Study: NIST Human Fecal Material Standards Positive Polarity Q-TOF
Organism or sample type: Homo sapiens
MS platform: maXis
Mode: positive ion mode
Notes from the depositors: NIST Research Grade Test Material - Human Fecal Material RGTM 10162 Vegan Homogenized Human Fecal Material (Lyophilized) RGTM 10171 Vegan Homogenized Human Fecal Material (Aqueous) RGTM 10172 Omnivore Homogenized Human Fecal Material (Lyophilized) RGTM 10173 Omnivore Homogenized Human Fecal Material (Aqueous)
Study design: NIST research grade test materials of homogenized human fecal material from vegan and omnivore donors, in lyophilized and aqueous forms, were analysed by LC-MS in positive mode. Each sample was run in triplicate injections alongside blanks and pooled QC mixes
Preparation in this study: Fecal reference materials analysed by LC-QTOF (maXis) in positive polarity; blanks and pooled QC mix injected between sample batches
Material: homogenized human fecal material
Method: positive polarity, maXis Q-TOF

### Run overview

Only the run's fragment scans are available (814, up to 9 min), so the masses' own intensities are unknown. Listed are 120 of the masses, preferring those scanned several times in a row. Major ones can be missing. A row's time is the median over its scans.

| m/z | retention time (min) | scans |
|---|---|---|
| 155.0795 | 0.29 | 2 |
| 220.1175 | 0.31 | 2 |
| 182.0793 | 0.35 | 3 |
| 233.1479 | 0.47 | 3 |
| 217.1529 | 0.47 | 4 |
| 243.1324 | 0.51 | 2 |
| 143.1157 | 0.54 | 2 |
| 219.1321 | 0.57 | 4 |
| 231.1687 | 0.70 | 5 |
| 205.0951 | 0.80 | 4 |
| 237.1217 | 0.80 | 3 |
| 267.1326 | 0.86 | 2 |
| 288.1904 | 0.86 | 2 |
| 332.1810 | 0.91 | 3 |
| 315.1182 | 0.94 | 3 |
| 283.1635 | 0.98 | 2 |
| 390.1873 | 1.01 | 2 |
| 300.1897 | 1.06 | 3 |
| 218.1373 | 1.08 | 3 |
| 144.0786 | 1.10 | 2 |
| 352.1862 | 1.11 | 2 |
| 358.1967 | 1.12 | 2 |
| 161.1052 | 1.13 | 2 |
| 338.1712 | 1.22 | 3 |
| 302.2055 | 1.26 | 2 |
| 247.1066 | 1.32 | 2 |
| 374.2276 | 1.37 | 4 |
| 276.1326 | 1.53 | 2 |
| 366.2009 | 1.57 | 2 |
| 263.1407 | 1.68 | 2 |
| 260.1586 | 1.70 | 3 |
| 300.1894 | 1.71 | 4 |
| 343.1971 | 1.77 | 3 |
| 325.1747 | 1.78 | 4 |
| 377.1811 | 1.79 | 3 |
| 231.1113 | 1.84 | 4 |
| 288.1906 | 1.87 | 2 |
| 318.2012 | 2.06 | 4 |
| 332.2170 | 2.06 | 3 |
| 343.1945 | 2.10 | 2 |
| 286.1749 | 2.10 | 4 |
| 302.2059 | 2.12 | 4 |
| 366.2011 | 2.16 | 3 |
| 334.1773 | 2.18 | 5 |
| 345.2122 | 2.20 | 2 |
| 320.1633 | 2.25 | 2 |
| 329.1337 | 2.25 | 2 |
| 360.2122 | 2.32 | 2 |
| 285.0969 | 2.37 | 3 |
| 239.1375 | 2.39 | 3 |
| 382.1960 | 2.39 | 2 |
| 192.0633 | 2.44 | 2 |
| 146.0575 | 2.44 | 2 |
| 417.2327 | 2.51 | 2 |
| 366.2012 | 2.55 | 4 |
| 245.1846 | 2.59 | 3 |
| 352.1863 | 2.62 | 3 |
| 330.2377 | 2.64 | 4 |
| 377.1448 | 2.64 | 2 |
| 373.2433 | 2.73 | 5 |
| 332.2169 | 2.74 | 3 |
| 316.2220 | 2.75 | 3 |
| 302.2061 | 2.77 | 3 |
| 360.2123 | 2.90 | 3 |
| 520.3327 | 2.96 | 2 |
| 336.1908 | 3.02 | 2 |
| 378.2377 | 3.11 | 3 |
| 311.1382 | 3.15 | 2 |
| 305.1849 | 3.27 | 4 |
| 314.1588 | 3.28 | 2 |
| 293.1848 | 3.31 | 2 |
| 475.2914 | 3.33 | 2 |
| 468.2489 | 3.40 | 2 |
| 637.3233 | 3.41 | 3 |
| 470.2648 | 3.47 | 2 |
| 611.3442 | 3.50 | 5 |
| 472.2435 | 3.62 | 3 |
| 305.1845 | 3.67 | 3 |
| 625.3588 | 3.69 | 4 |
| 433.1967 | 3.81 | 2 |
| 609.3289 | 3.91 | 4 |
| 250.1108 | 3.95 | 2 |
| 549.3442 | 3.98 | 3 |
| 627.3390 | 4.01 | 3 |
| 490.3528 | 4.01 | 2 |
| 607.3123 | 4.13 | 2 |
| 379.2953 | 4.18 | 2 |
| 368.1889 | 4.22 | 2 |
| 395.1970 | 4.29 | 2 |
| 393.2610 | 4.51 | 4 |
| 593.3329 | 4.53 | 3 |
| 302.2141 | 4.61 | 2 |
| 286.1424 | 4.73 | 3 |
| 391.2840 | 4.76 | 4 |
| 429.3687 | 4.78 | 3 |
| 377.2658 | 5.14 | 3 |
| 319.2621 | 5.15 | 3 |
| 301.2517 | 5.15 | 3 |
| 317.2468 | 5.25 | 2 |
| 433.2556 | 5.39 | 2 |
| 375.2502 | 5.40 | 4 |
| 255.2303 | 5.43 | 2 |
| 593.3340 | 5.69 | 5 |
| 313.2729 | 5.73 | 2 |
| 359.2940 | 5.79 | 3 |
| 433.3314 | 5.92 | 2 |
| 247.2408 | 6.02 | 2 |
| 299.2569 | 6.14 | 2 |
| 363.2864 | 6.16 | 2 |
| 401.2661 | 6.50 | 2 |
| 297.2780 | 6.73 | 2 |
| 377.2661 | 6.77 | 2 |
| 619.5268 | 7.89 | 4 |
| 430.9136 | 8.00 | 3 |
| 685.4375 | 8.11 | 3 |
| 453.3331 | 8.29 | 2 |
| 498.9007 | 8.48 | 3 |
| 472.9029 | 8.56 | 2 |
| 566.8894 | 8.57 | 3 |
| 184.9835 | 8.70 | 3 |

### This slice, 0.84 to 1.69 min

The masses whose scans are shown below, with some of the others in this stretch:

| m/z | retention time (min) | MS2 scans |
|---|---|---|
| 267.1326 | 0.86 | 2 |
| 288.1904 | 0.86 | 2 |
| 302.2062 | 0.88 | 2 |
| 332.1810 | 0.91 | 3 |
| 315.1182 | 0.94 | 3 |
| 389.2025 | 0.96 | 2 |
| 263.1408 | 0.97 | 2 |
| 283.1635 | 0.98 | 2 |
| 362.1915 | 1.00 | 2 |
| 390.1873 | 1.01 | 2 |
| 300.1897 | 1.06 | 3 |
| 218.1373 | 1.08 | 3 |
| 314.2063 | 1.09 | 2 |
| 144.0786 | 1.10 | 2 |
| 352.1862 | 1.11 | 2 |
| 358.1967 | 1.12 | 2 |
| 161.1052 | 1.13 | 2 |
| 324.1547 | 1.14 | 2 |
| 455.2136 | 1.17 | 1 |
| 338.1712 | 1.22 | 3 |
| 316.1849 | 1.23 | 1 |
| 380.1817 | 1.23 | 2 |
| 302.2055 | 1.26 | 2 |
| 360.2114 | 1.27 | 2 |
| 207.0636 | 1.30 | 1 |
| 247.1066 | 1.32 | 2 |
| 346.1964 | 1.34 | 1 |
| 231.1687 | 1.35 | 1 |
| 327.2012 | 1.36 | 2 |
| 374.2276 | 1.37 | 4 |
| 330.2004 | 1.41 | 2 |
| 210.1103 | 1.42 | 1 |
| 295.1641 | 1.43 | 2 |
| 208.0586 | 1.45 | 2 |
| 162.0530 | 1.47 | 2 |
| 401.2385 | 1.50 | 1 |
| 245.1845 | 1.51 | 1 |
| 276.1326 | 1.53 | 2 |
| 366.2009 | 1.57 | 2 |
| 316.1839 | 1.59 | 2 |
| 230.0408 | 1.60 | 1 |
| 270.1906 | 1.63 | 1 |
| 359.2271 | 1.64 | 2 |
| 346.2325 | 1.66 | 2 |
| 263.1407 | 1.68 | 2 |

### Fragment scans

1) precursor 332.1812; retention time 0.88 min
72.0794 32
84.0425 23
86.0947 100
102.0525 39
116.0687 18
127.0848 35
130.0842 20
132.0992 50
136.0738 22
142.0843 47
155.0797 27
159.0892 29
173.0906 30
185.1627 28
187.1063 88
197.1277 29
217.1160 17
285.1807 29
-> Ion C14H26N3O6+, likely [M+H]+ of C14H25N3O6; structure open.
Fragment ions: 217.1160: C9H17N2O4+ (loss of C5H9NO2) | 197.1277: C10H17N2O2+ (loss of C4H9NO4) | 187.1063: C8H15N2O3+ (loss of C6H11NO3) | 185.1627: C10H21N2O+ (loss of C4H5NO5) | 173.0906: C7H13N2O3+ (loss of C7H13NO3) | 159.0892: C10H11N2+ | 155.0797: C7H11N2O2+ (loss of C7H15NO4) | 142.0843: C7H12NO2+ (loss of C7H14N2O4) | 136.0738: C8H10NO+ (loss of C6H16N2O5) | 132.0992: C6H14NO2+ | 130.0842: C6H12NO2+ | 127.0848: C6H11N2O+ | 116.0687: C5H10NO2+ | 102.0525: C4H8NO2+ | 86.0947: C5H12N+ | 84.0425: C4H6NO+ | 72.0794: C4H10N+
Candidates for C14H25N3O6 [M+H]+, with the chance of each: Glu-Ala-Ile, CCC(C)C(NC(=O)C(C)NC(=O)C(N)CCC(=O)O)C(=O)O, p=0.08 | Glu-Ala-Leu, CC(C)CC(NC(=O)C(C)NC(=O)C(N)CCC(=O)O)C(=O)O, p=0.03 | not listed, p=0.89

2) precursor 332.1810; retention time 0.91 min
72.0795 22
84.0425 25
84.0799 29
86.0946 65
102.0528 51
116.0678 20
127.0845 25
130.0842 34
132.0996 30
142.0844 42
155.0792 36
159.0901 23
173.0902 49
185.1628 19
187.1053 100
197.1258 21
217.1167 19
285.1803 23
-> Ion C14H26N3O6+, likely [M+H]+ of C14H25N3O6; structure open.
Fragment ions: 217.1167: C9H17N2O4+ (loss of C5H9NO2) | 197.1258: C10H17N2O2+ (loss of C4H9NO4) | 187.1053: C8H15N2O3+ (loss of C6H11NO3) | 185.1628: C10H21N2O+ (loss of C4H5NO5) | 173.0902: C7H13N2O3+ (loss of C7H13NO3) | 159.0901: C10H11N2+ | 155.0792: C7H11N2O2+ (loss of C7H15NO4) | 142.0844: C7H12NO2+ (loss of C7H14N2O4) | 132.0996: C6H14NO2+ | 130.0842: C6H12NO2+ | 127.0845: C6H11N2O+ | 102.0528: C4H8NO2+ | 86.0946: C5H12N+ | 84.0799: C5H10N+ | 84.0425: C4H6NO+ | 72.0795: C4H10N+
Candidates for C14H25N3O6 [M+H]+, with the chance of each: Glu-Ala-Ile, CCC(C)C(NC(=O)C(C)NC(=O)C(N)CCC(=O)O)C(=O)O, p=0.08 | Glu-Ala-Leu, CC(C)CC(NC(=O)C(C)NC(=O)C(N)CCC(=O)O)C(=O)O, p=0.03 | not listed, p=0.89

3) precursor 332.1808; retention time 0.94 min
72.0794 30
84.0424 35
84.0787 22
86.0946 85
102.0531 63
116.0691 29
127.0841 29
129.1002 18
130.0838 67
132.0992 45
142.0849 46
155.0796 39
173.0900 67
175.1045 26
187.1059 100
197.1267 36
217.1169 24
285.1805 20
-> Ion C14H26N3O6+, likely [M+H]+ of C14H25N3O6; structure open.
Fragment ions: 217.1169: C9H17N2O4+ (loss of C5H9NO2) | 197.1267: C10H17N2O2+ (loss of C4H9NO4) | 187.1059: C8H15N2O3+ (loss of C6H11NO3) | 175.1045: C7H15N2O3+ (loss of C7H11NO3) | 173.0900: C7H13N2O3+ (loss of C7H13NO3) | 155.0796: C7H11N2O2+ (loss of C7H15NO4) | 142.0849: C7H12NO2+ (loss of C7H14N2O4) | 132.0992: C6H14NO2+ | 130.0838: C6H12NO2+ | 129.1002: C6H13N2O+ | 127.0841: C6H11N2O+ | 116.0691: C5H10NO2+ | 102.0531: C4H8NO2+ | 86.0946: C5H12N+ | 84.0787: C5H10N+ | 84.0424: C4H6NO+ | 72.0794: C4H10N+
Candidates for C14H25N3O6 [M+H]+, with the chance of each: Glu-Ala-Ile, CCC(C)C(NC(=O)C(C)NC(=O)C(N)CCC(=O)O)C(=O)O, p=0.08 | Glu-Ala-Leu, CC(C)CC(NC(=O)C(C)NC(=O)C(N)CCC(=O)O)C(=O)O, p=0.03 | not listed, p=0.89

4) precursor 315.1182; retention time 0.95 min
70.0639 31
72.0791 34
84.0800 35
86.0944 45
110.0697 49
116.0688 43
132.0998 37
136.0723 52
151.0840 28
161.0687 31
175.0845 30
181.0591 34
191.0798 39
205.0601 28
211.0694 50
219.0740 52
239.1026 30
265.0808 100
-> Ion C13H19N2O7+, likely [M+H]+ of C13H18N2O7; structure open. Class: Carboxylic acids and derivatives.
Fragment ions: 265.0808: C12H13N2O5+ | 239.1026: C11H15N2O4+ (loss of C2H4O3) | 219.0740: C11H11N2O3+ | 211.0694: C9H11N2O4+ (loss of C4H8O3) | 205.0601: C10H9N2O3+ | 191.0798: C10H11N2O2+ (loss of C3H8O5) | 181.0591: C8H9N2O3+ (loss of C5H10O4) | 175.0845: C10H11N2O+ (loss of C3H8O6) | 161.0687: C9H9N2O+ (loss of C4H10O6) | 151.0840: C8H11N2O+ (loss of C5H8O6) | 132.0998: C6H14NO2+ (loss of C7H5NO5) | 116.0688: C5H10NO2+ (loss of C8H9NO5) | 86.0944: C5H12N+ | 84.0800: C5H10N+ | 72.0791: C4H10N+ | 70.0639: C4H8N+

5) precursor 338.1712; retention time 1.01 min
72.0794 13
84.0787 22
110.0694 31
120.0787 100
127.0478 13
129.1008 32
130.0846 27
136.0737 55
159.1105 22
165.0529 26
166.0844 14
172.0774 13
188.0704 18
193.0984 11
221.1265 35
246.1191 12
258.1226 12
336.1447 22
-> Ion C16H24N3O5+, likely [M+H]+ of C16H23N3O5; structure open.
Fragment ions: 258.1226: C14H16N3O2+ | 221.1265: C12H17N2O2+ (loss of C4H7NO3) | 193.0984: C15H13+ | 188.0704: C11H10NO2+ (loss of C5H14N2O3) | 166.0844: C9H12NO2+ (loss of C7H12N2O3) | 165.0529: C9H9O3+ (loss of C7H15N3O2) | 159.1105: C7H15N2O2+ (loss of C9H9NO3) | 136.0737: C8H10NO+ | 130.0846: C6H12NO2+ | 129.1008: C6H13N2O+ | 127.0478: C5H7N2O2+ | 110.0694: C5H8N3+ | 84.0787: C5H10N+ | 72.0794: C4H10N+

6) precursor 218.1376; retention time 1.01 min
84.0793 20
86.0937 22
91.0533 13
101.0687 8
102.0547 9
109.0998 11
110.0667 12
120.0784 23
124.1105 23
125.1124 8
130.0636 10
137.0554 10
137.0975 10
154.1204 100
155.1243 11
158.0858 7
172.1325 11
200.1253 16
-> Ion formula C10H20NO4+; adduct and structure open.
Fragment ions: 200.1253: C10H18NO3+ (loss of H2O) | 172.1325: C9H18NO2+ (loss of CH2O2) | 154.1204: C9H16NO+ (loss of CH2O2 + H2O) | 130.0636: C9H8N+ | 124.1105: C8H14N+ (loss of C2H6O4) | 109.0998: C8H13+ (loss of C2H7NO4) | 102.0547: C4H8NO2+ (loss of C6H12O2) | 91.0533: C7H7+ | 84.0793: C5H10N+ (loss of C5H10O4)

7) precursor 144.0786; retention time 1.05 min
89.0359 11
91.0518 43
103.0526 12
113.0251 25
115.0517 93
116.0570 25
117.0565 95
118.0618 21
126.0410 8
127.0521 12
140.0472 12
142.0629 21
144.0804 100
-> Ion formula C10H10N+; adduct and structure open.
Fragment ions: 144.0804: C10H10N+ (precursor) | 127.0521: C10H7+ (loss of NH3) | 115.0517: C9H7+ (loss of CH3N) | 103.0526: C8H7+ (loss of C2H3N) | 91.0518: C7H7+ (loss of C3H3N)

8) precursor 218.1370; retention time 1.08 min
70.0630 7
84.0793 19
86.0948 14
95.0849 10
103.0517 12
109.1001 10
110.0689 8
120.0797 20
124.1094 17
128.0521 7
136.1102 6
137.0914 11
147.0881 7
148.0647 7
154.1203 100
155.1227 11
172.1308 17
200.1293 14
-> Ion formula C10H20NO4+; adduct and structure open.
Fragment ions: 172.1308: C9H18NO2+ (loss of CH2O2) | 154.1203: C9H16NO+ (loss of CH2O2 + H2O) | 136.1102: C9H14N+ | 124.1094: C8H14N+ (loss of C2H6O4) | 109.1001: C8H13+ (loss of C2H7NO4) | 103.0517: C8H7+ | 95.0849: C7H11+ (loss of C3H9NO4) | 86.0948: C5H12N+ (loss of C5H8O4) | 84.0793: C5H10N+ (loss of C5H10O4) | 70.0630: C4H8N+ (loss of C6H12O4)

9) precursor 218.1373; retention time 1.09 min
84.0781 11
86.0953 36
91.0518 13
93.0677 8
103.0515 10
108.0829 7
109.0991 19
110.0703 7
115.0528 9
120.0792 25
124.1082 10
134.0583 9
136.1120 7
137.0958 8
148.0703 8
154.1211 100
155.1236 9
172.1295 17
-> Ion formula C10H20NO4+; adduct and structure open.
Fragment ions: 154.1211: C9H16NO+ (loss of CH2O2 + H2O) | 137.0958: C9H13O+ | 136.1120: C9H14N+ | 134.0583: C8H8NO+ | 115.0528: C9H7+ | 109.0991: C8H13+ (loss of C2H7NO4) | 93.0677: C7H9+ | 91.0518: C7H7+ | 86.0953: C5H12N+ (loss of C5H8O4)

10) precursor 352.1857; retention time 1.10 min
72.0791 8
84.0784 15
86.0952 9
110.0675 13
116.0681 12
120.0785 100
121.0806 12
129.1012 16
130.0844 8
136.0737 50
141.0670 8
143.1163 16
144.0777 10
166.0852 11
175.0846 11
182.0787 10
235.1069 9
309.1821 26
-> Ion C17H26N3O5+, likely [M+H]+ of C17H25N3O5; structure open.
Fragment ions: 235.1069: C12H15N2O3+ (loss of C5H11NO2) | 182.0787: C9H12NO3+ (loss of C8H14N2O2) | 175.0846: C10H11N2O+ (loss of C7H15NO4) | 166.0852: C9H12NO2+ (loss of C8H14N2O3) | 143.1163: C7H15N2O+ | 141.0670: C11H9+ | 136.0737: C8H10NO+ | 130.0844: C6H12NO2+ | 129.1012: C6H13N2O+ | 116.0681: C5H10NO2+ | 86.0952: C5H12N+ | 72.0791: C4H10N+

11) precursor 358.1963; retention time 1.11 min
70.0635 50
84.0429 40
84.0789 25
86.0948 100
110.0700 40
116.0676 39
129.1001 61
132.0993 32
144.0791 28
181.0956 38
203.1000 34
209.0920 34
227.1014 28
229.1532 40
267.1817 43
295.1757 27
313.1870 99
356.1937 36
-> Ion C16H28N3O6+, likely [M+H]+ of C16H27N3O6; structure open.
Fragment ions: 229.1532: C11H21N2O3+ (loss of C5H7NO3) | 227.1014: C10H15N2O4+ (loss of C6H13NO2) | 203.1000: C8H15N2O4+ (loss of C8H13NO2) | 181.0956: C9H13N2O2+ (loss of C7H15NO4) | 144.0791: C10H10N+ | 132.0993: C6H14NO2+ | 129.1001: C6H13N2O+ | 110.0700: C5H8N3+ | 86.0948: C5H12N+ | 84.0789: C5H10N+ | 84.0429: C4H6NO+ | 70.0635: C4H8N+

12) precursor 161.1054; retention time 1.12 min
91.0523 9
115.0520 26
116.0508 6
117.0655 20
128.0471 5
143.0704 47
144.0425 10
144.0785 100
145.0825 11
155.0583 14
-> Likely Tryptamine, NCCc1c[nH]c2ccccc12 (C10H12N2, [M+H]+).
Fragment ions: 144.0785: C10H10N+ (loss of NH3) | 115.0520: C9H7+ (loss of CH6N2) | 91.0523: C7H7+ (loss of C3H6N2)
Candidates for C10H12N2 [M+H]+, with the chance of each: Tryptamine, NCCc1c[nH]c2ccccc12, p=0.83 | not listed, p=0.17

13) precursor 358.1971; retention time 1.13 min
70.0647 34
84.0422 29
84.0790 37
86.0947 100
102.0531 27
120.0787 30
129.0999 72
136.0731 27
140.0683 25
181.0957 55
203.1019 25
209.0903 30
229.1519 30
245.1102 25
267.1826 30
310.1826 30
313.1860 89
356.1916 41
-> Ion C16H28N3O6+, likely [M+H]+ of C16H27N3O6; structure open.
Fragment ions: 245.1102: C10H17N2O5+ (loss of C6H11NO) | 229.1519: C11H21N2O3+ (loss of C5H7NO3) | 209.0903: C10H13N2O3+ (loss of C6H15NO3) | 203.1019: C8H15N2O4+ (loss of C8H13NO2) | 181.0957: C9H13N2O2+ (loss of C7H15NO4) | 140.0683: C7H10NO2+ | 136.0731: C8H10NO+ | 129.0999: C6H13N2O+ | 102.0531: C4H8NO2+ | 86.0947: C5H12N+ | 84.0790: C5H10N+ | 84.0422: C4H6NO+ | 70.0647: C4H8N+

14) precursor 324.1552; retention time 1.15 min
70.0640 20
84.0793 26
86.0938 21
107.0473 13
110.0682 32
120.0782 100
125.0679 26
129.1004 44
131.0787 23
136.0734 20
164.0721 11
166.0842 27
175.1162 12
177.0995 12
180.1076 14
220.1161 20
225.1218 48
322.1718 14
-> Ion C15H22N3O5+, likely [M+H]+ of C15H21N3O5; structure open. This scan alone may not settle the call.
Fragment ions: 225.1218: C11H17N2O3+ (loss of C4H5NO2) | 220.1161: C9H18NO5+ (loss of C6H4N2) | 177.0995: C10H13N2O+ (loss of C5H9NO4) | 166.0842: C9H12NO2+ (loss of C6H10N2O3) | 136.0734: C8H10NO+ (loss of C7H12N2O4) | 131.0787: C5H11N2O2+ (loss of C10H11NO3) | 129.1004: C6H13N2O+ (loss of C9H9NO4) | 107.0473: C7H7O+ | 84.0793: C5H10N+ | 70.0640: C4H8N+
Candidates for C15H21N3O5 [M+H]+, with the chance of each: Ser-Phe-Ala, CC(NC(=O)C(Cc1ccccc1)NC(=O)C(N)CO)C(=O)O, p=0.06 | Ser-Ala-Phe, CC(NC(=O)C(N)CO)C(=O)NC(Cc1ccccc1)C(=O)O, p=0.05 | not listed, p=0.89

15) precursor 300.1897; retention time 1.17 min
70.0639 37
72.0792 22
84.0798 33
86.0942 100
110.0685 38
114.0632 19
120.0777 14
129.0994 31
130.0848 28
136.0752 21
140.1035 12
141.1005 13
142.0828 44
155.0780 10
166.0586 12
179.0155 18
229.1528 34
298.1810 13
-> By mass alone: 86.0942 C5H12N+, 84.0798 C5H10N+, 72.0792 C4H10N+, 70.0639 C4H8N+.

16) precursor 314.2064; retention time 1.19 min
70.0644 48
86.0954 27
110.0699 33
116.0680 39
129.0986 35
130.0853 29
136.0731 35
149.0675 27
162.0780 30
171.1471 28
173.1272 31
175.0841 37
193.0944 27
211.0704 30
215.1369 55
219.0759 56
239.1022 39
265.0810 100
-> Best ion formula, uncertain: C15H28N3O4+. This scan alone may not settle the call.
Fragment ions: 215.1369: C10H19N2O3+ (loss of C5H9NO) | 173.1272: C8H17N2O2+ (loss of C7H11NO2) | 171.1471: C9H19N2O+ (loss of C6H9NO3) | 136.0731: C8H10NO+ (loss of C7H18N2O3) | 130.0853: C6H12NO2+ (loss of C9H16N2O2) | 116.0680: C5H10NO2+ (loss of C10H18N2O2) | 110.0699: C5H8N3+ | 86.0954: C5H12N+ | 70.0644: C4H8N+

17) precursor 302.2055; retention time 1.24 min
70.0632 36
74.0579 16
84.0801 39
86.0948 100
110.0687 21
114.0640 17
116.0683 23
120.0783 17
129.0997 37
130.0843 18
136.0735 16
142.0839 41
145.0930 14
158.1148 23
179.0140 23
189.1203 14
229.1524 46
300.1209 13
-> By mass alone: 116.0683 C5H10NO2+, 114.0640 C4H8N3O+, 86.0948 C5H12N+, 84.0801 C5H10N+, 74.0579 C3H8NO+, 70.0632 C4H8N+. Tentative formulas, best first: C14H28N3O4+ 0.29.

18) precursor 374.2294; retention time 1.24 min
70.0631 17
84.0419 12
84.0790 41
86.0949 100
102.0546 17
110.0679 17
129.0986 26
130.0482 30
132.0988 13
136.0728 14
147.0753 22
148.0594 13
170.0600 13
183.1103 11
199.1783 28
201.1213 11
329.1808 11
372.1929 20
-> Ion C17H32N3O6+, likely [M+H]+ of C17H31N3O6; structure open. This scan alone may not settle the call.
Fragment ions: 201.1213: C9H17N2O3+ (loss of C8H15NO3) | 199.1783: C11H23N2O+ (loss of C6H9NO5) | 183.1103: C9H15N2O2+ (loss of C8H17NO4) | 170.0600: C11H8NO+ | 148.0594: C5H10NO4+ | 147.0753: C5H11N2O3+ | 136.0728: C8H10NO+ | 130.0482: C5H8NO3+ | 102.0546: C4H8NO2+ | 86.0949: C5H12N+ | 84.0790: C5H10N+ | 70.0631: C4H8N+
Candidates for C17H31N3O6 [M+H]+, with the chance of each: Leu-Leu-Glu, CC(C)CC(N)C(=O)NC(CC(C)C)C(=O)NC(CCC(=O)O)C(=O)O, p=0.19 | Ile-Ile-Glu, CCC(C)C(N)C(=O)NC(C(=O)NC(CCC(=O)O)C(=O)O)C(C)CC, p=0.09 | Leu-Glu-Ile, CCC(C)C(NC(=O)C(CCC(=O)O)NC(=O)C(N)CC(C)C)C(=O)O, p=0.06 | Leu-Ile-Glu, CCC(C)C(NC(=O)C(N)CC(C)C)C(=O)NC(CCC(=O)O)C(=O)O, p=0.06 | Ile-Leu-Glu, CCC(C)C(N)C(=O)NC(CC(C)C)C(=O)NC(CCC(=O)O)C(=O)O, p=0.05 | not listed, p=0.55

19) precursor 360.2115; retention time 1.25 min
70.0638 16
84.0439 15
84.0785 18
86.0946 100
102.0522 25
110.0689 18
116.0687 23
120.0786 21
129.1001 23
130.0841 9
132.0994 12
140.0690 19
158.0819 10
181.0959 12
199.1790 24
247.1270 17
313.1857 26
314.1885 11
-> Best ion formula, uncertain: C16H30N3O6+. This scan alone may not settle the call.
Fragment ions: 247.1270: C10H19N2O5+ (loss of C6H11NO) | 199.1790: C11H23N2O+ (loss of C5H7NO5) | 181.0959: C9H13N2O2+ (loss of C7H17NO4) | 140.0690: C7H10NO2+ | 132.0994: C6H14NO2+ | 130.0841: C6H12NO2+ | 129.1001: C6H13N2O+ | 116.0687: C5H10NO2+ | 110.0689: C5H8N3+ | 86.0946: C5H12N+ | 84.0785: C5H10N+ | 84.0439: C4H6NO+ | 70.0638: C4H8N+
Candidates for C16H29N3O6 [M+H]+, with the chance of each: Leu-Asp-Leu, CC(C)CC(N)C(=O)NC(CC(=O)O)C(=O)NC(CC(C)C)C(=O)O, p=0.08 | Ile-Leu-Asp, CCC(C)C(N)C(=O)NC(CC(C)C)C(=O)NC(CC(=O)O)C(=O)O, p=0.05 | Ile-Asp-Leu, CCC(C)C(N)C(=O)NC(CC(=O)O)C(=O)NC(CC(C)C)C(=O)O, p=0.05 | Leu-Leu-Asp, CC(C)CC(N)C(=O)NC(CC(C)C)C(=O)NC(CC(=O)O)C(=O)O, p=0.04 | Ile-Asp-Ile, CCC(C)C(N)C(=O)NC(CC(=O)O)C(=O)NC(C(=O)O)C(C)CC, p=0.04 | not listed, p=0.74

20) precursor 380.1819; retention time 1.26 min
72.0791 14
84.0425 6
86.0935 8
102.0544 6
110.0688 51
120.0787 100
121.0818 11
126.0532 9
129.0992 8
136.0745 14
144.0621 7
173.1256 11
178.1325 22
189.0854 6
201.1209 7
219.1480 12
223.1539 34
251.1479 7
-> Ion C18H26N3O6+, likely [M+H]+ of C18H25N3O6; structure open.
Fragment ions: 219.1480: C13H19N2O+ (loss of C5H7NO5) | 201.1209: C9H17N2O3+ (loss of C9H9NO3) | 189.0854: C7H13N2O4+ (loss of C11H13NO2) | 178.1325: C10H16N3+ | 173.1256: C8H17N2O2+ | 136.0745: C8H10NO+ | 126.0532: C6H8NO2+ | 110.0688: C5H8N3+ | 102.0544: C4H8NO2+ | 84.0425: C4H6NO+ | 72.0791: C4H10N+
Candidates for C18H25N3O6 [M+H]+, with the chance of each: Val-Phe-Asp, CC(C)C(N)C(=O)NC(Cc1ccccc1)C(=O)NC(CC(=O)O)C(=O)O, p=0.14 | not listed, p=0.86

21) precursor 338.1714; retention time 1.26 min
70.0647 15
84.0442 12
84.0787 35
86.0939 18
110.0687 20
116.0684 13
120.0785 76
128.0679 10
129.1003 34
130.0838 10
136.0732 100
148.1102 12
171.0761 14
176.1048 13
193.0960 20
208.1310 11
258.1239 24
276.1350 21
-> Ion C16H24N3O5+, likely [M+H]+ of C16H23N3O5; structure open. This scan alone may not settle the call.
Fragment ions: 208.1310: C12H18NO2+ (loss of C4H6N2O3) | 193.0960: C10H13N2O2+ (loss of C6H11NO3) | 176.1048: C11H14NO+ (loss of C5H10N2O4) | 171.0761: C7H11N2O3+ (loss of C9H13NO2) | 148.1102: C10H14N+ (loss of C6H10N2O5) | 136.0732: C8H10NO+ | 130.0838: C6H12NO2+ | 129.1003: C6H13N2O+ | 128.0679: C6H10NO2+ | 116.0684: C5H10NO2+ | 110.0687: C5H8N3+ | 84.0787: C5H10N+ | 84.0442: C4H6NO+ | 70.0647: C4H8N+

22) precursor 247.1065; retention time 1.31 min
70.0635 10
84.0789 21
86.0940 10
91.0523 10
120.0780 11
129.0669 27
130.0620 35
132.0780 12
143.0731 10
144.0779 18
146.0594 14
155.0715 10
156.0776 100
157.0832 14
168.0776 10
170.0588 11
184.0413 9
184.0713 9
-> Ion C13H15N2O3+, likely [M+H]+ of C13H14N2O3; structure open.
Fragment ions: 170.0588: C11H8NO+ (loss of C2H7NO2) | 168.0776: C12H10N+ (loss of CH5NO3) | 146.0594: C9H8NO+ (loss of C4H7NO2) | 144.0779: C10H10N+ (loss of C3H5NO3) | 132.0780: C9H10N+ (loss of C4H5NO3) | 91.0523: C7H7+ (loss of C6H8N2O3) | 84.0789: C5H10N+ (loss of C8H5NO3) | 70.0635: C4H8N+ (loss of C9H7NO3)
Candidates for C13H14N2O3 [M+H]+, with the chance of each: O=C(O)C1Cc2c([nH]c3ccccc23)C(CO)N1, p=0.38 | 3-(2-acetyl-1H-indol-3-yl)-2-aminopropanoic acid, CC(=O)c1[nH]c2ccccc2c1CC(N)C(=O)O, p=0.04 | 3-(3-acetylindol-3-yl)-2-aminopropanoic acid, CC(=O)C1(CC(N)C(=O)O)C=Nc2ccccc21, p=0.03 | not listed, p=0.55

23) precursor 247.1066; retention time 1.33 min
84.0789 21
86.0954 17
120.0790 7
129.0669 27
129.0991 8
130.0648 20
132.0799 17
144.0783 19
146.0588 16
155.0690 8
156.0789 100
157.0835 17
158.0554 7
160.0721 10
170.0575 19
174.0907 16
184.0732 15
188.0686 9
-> Ion C13H15N2O3+, likely [M+H]+ of C13H14N2O3; structure open.
Fragment ions: 188.0686: C11H10NO2+ (loss of C2H5NO) | 174.0907: C11H12NO+ (loss of C2H3NO2) | 170.0575: C11H8NO+ (loss of C2H7NO2) | 156.0789: C11H10N+ (loss of C2H5NO3) | 155.0690: C8H11O3+ (loss of C5H4N2) | 146.0588: C9H8NO+ (loss of C4H7NO2) | 144.0783: C10H10N+ (loss of C3H5NO3) | 132.0799: C9H10N+ (loss of C4H5NO3) | 130.0648: C9H8N+ (loss of C4H7NO3) | 84.0789: C5H10N+ (loss of C8H5NO3)
Candidates for C13H14N2O3 [M+H]+, with the chance of each: O=C(O)C1Cc2c([nH]c3ccccc23)C(CO)N1, p=0.38 | 3-(2-acetyl-1H-indol-3-yl)-2-aminopropanoic acid, CC(=O)c1[nH]c2ccccc2c1CC(N)C(=O)O, p=0.04 | 3-(3-acetylindol-3-yl)-2-aminopropanoic acid, CC(=O)C1(CC(N)C(=O)O)C=Nc2ccccc21, p=0.03 | not listed, p=0.55

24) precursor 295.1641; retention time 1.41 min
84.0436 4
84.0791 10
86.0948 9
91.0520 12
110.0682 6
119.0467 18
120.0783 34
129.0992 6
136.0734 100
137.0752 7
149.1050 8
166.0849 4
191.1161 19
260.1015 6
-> C15H22N2O4, [M+H]+: H-Tyr-Leu-OH or an isomer (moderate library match). CC(C)CC(NC(=O)C(N)Cc1ccc(O)cc1)C(=O)O Could also be H-Tyr-Ile-OH (CCC(C)C(NC(=O)C(N)Cc1ccc(O)cc1)C(=O)O).
Fragment ions: 166.0849: C9H12NO2+ (loss of C6H11NO2) | 136.0734: C8H10NO+ (loss of C7H13NO3) | 119.0467: C8H7O+ (loss of C7H16N2O3) | 91.0520: C7H7+ | 86.0948: C5H12N+ | 84.0791: C5H10N+ | 84.0436: C4H6NO+

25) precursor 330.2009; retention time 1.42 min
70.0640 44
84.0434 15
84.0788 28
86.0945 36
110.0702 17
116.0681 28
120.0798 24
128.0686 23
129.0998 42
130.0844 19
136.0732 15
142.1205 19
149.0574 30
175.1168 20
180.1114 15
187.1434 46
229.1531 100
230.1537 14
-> Ion C15H28N3O5+, likely [M+H]+ of C15H27N3O5; structure open.
Fragment ions: 229.1531: C11H21N2O3+ (loss of C4H7NO2) | 187.1434: C9H19N2O2+ (loss of C6H9NO3) | 180.1114: C9H14N3O+ (loss of C6H14O4) | 149.0574: C9H9O2+ | 142.1205: C8H16NO+ (loss of C7H12N2O4) | 136.0732: C8H10NO+ (loss of C7H18N2O4) | 130.0844: C6H12NO2+ | 129.0998: C6H13N2O+ | 128.0686: C6H10NO2+ | 116.0681: C5H10NO2+ | 110.0702: C5H8N3+ | 86.0945: C5H12N+ | 84.0788: C5H10N+ | 84.0434: C4H6NO+ | 70.0640: C4H8N+

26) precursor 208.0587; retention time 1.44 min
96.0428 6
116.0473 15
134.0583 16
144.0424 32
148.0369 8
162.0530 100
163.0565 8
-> Ion C10H10NO4+, likely [M+H]+ of C10H9NO4; structure open.
Fragment ions: 162.0530: C9H8NO2+ (loss of CH2O2) | 148.0369: C8H6NO2+ (loss of C2H4O2) | 144.0424: C9H6NO+ (loss of CH2O2 + H2O) | 134.0583: C8H8NO+ (loss of C2H2O3) | 116.0473: C8H6N+ (loss of C2H4O4) | 96.0428: C5H6NO+ (loss of C5H4O3)
Candidates for C10H9NO4 [M+H]+, with the chance of each: 2-(7-hydroxy-2-oxo-1,3-dihydroindol-3-yl)acetic acid, O=C(O)CC1C(=O)Nc2c(O)cccc21, p=0.14 | 2-(6-hydroxy-2-oxo-1,3-dihydroindol-3-yl)acetic acid, O=C(O)CC1C(=O)Nc2cc(O)ccc21, p=0.05 | 2-(5-hydroxy-2-oxo-1,3-dihydroindol-3-yl)acetic acid, O=C(O)CC1C(=O)Nc2ccc(O)cc21 (in silico), p=0.03 | not listed, p=0.78

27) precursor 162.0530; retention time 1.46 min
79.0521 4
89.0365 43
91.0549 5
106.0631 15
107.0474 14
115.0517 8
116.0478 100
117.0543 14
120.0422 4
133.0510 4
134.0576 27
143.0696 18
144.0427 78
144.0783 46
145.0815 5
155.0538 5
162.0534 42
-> Ion C9H8NO2+, likely [M+H]+ of C9H7NO2; structure open.
Fragment ions: 162.0534: C9H8NO2+ (precursor) | 144.0427: C9H6NO+ (loss of H2O) | 134.0576: C8H8NO+ (loss of CO) | 120.0422: C7H6NO+ (loss of C2H2O) | 116.0478: C8H6N+ (loss of CH2O2) | 107.0474: C7H7O+ (loss of C2HNO) | 106.0631: C7H8N+ (loss of C2O2) | 91.0549: C7H7+ (loss of C2HNO2) | 89.0365: C7H5+ (loss of C2H3NO2) | 79.0521: C6H7+ (loss of C3HNO2)
Candidates for C9H7NO2 [M+H]+, with the chance of each: 2,8-Quinolinediol, O=c1ccc2cccc(O)c2[nH]1, p=0.13 | quinoline-2,6-diol, Oc1ccc2nc(O)ccc2c1, p=0.04 | Quinoline-4,8-diol, Oc1ccnc2c(O)cccc12, p=0.04 | not listed, p=0.79

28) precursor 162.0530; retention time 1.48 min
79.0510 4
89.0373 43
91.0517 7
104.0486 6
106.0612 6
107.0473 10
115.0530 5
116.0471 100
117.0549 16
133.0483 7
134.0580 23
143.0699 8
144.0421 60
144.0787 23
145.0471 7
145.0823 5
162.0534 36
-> Ion formula C9H8NO2+; adduct and structure open. Possibly formed in the source.
Fragment ions: 162.0534: C9H8NO2+ (precursor) | 144.0421: C9H6NO+ (loss of H2O) | 134.0580: C8H8NO+ (loss of CO) | 116.0471: C8H6N+ (loss of CH2O2) | 107.0473: C7H7O+ (loss of C2HNO) | 104.0486: C7H6N+ (loss of C2H2O2) | 89.0373: C7H5+ (loss of C2H3NO2)

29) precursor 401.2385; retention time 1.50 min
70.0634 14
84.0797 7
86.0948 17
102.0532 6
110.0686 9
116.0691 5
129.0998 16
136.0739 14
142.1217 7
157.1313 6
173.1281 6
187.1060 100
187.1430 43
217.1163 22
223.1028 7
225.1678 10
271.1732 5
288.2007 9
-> Ion C18H33N4O6+, likely [M+H]+ of C18H32N4O6; structure open.
Fragment ions: 271.1732: C12H23N4O3+ (loss of C6H10O3) | 225.1678: C11H21N4O+ (loss of C7H12O5) | 223.1028: C6H15N4O5+ (loss of C12H18O) | 217.1163: C9H17N2O4+ (loss of C9H16N2O2) | 187.1430: C9H19N2O2+ | 187.1060: C8H15N2O3+ | 173.1281: C8H17N2O2+ | 157.1313: C8H17N2O+ | 142.1217: C8H16NO+ | 136.0739: C8H10NO+ | 129.0998: C6H13N2O+ | 116.0691: C5H10NO2+ | 102.0532: C4H8NO2+ | 86.0948: C5H12N+ | 84.0797: C5H10N+ | 70.0634: C4H8N+

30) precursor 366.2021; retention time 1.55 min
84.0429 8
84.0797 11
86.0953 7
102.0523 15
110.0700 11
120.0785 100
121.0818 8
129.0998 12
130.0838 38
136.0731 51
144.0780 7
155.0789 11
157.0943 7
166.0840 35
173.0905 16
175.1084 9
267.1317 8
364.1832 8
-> Ion C18H28N3O5+, likely [M+H]+ of C18H27N3O5; structure open.
Fragment ions: 267.1317: C13H19N2O4+ (loss of C5H9NO) | 173.0905: C7H13N2O3+ (loss of C11H15NO2) | 166.0840: C9H12NO2+ | 157.0943: C7H13N2O2+ | 155.0789: C7H11N2O2+ | 144.0780: C10H10N+ | 136.0731: C8H10NO+ | 130.0838: C6H12NO2+ | 129.0998: C6H13N2O+ | 110.0700: C5H8N3+ | 86.0953: C5H12N+ | 84.0797: C5H10N+ | 84.0429: C4H6NO+

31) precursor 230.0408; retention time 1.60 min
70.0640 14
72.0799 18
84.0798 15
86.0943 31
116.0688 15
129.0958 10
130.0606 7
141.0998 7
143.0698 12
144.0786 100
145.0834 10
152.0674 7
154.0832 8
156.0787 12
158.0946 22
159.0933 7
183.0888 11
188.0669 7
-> By mass alone: 116.0688 C5H10NO2+, 72.0799 C4H10N+, 70.0640 C4H8N+.

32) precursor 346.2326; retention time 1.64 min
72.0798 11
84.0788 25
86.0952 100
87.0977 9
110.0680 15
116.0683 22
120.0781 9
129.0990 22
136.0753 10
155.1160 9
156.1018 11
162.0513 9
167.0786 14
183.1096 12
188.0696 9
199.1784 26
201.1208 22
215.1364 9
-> Ion C16H32N3O5+, likely [M+H]+ of C16H31N3O5; structure open.
Fragment ions: 215.1364: C10H19N2O3+ (loss of C6H13NO2) | 201.1208: C9H17N2O3+ (loss of C7H15NO2) | 199.1784: C11H23N2O+ (loss of C5H9NO4) | 188.0696: C11H10NO2+ | 183.1096: C9H15N2O2+ (loss of C7H17NO3) | 167.0786: C8H11N2O2+ | 156.1018: C8H14NO2+ (loss of C8H18N2O3) | 155.1160: C8H15N2O+ (loss of C8H17NO4) | 136.0753: C8H10NO+ | 116.0683: C5H10NO2+ | 86.0952: C5H12N+ | 84.0788: C5H10N+ | 72.0798: C4H10N+

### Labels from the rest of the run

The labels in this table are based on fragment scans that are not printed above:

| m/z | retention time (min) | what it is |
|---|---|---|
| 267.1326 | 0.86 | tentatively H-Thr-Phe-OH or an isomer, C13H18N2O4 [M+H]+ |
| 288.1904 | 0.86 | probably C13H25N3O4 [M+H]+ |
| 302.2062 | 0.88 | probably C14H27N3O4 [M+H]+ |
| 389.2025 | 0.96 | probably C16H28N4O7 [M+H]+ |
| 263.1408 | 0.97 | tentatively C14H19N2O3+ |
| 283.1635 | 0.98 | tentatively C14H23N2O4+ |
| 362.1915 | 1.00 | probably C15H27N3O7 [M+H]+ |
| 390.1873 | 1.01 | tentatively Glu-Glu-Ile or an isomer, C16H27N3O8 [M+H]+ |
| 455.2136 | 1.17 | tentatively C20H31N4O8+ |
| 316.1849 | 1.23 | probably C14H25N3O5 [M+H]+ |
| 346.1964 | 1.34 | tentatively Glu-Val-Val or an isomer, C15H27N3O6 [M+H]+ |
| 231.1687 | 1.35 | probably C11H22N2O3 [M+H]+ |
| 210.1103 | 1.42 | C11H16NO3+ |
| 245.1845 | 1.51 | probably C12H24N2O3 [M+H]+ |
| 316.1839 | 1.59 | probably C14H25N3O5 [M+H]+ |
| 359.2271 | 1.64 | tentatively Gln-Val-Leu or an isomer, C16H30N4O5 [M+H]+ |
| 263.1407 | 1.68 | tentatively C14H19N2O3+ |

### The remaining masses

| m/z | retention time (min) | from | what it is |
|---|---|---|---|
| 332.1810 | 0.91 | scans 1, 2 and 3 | probably C14H25N3O6 [M+H]+ |
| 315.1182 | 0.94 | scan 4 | probably C13H18N2O7 [M+H]+ |
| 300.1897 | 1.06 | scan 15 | unlabelled |
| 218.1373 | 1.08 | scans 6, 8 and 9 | C10H20NO4+ |
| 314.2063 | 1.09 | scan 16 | tentatively C15H28N3O4+ |
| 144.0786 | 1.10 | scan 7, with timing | probably [M+H-NH3]+ of the molecule that gives 161.1052 (likely Tryptamine) |
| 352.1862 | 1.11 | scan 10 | probably C17H25N3O5 [M+H]+ |
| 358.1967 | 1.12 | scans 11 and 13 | probably C16H27N3O6 [M+H]+ |
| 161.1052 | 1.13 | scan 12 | likely Tryptamine, C10H12N2 [M+H]+ |
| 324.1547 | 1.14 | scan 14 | probably C15H21N3O5 [M+H]+ |
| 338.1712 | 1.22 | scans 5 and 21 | probably C16H23N3O5 [M+H]+ |
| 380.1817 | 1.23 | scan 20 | probably C18H25N3O6 [M+H]+ |
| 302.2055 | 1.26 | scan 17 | unlabelled |
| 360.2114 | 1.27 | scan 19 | tentatively C16H30N3O6+ |
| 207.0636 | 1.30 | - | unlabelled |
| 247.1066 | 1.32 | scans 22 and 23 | probably C13H14N2O3 [M+H]+ |
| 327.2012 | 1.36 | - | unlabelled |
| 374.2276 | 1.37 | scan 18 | probably C17H31N3O6 [M+H]+ |
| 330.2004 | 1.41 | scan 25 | probably C15H27N3O5 [M+H]+ |
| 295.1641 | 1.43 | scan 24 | tentatively H-Tyr-Leu-OH or an isomer, C15H22N2O4 [M+H]+ |
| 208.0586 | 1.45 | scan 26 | probably C10H9NO4 [M+H]+ |
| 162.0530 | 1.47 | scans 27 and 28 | probably C9H7NO2 [M+H]+ |
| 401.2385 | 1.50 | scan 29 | probably C18H32N4O6 [M+H]+ |
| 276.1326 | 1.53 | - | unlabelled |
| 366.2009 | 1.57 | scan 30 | probably C18H27N3O5 [M+H]+ |
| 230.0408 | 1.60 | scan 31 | unlabelled |
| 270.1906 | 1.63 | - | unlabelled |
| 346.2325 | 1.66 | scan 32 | probably C16H31N3O5 [M+H]+ |

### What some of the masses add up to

- At 1.13 min, 2 masses probably come from one molecule, likely Tryptamine (C10H12N2): 161.1052 [M+H]+ and 144.0786 [M+H-NH3]+.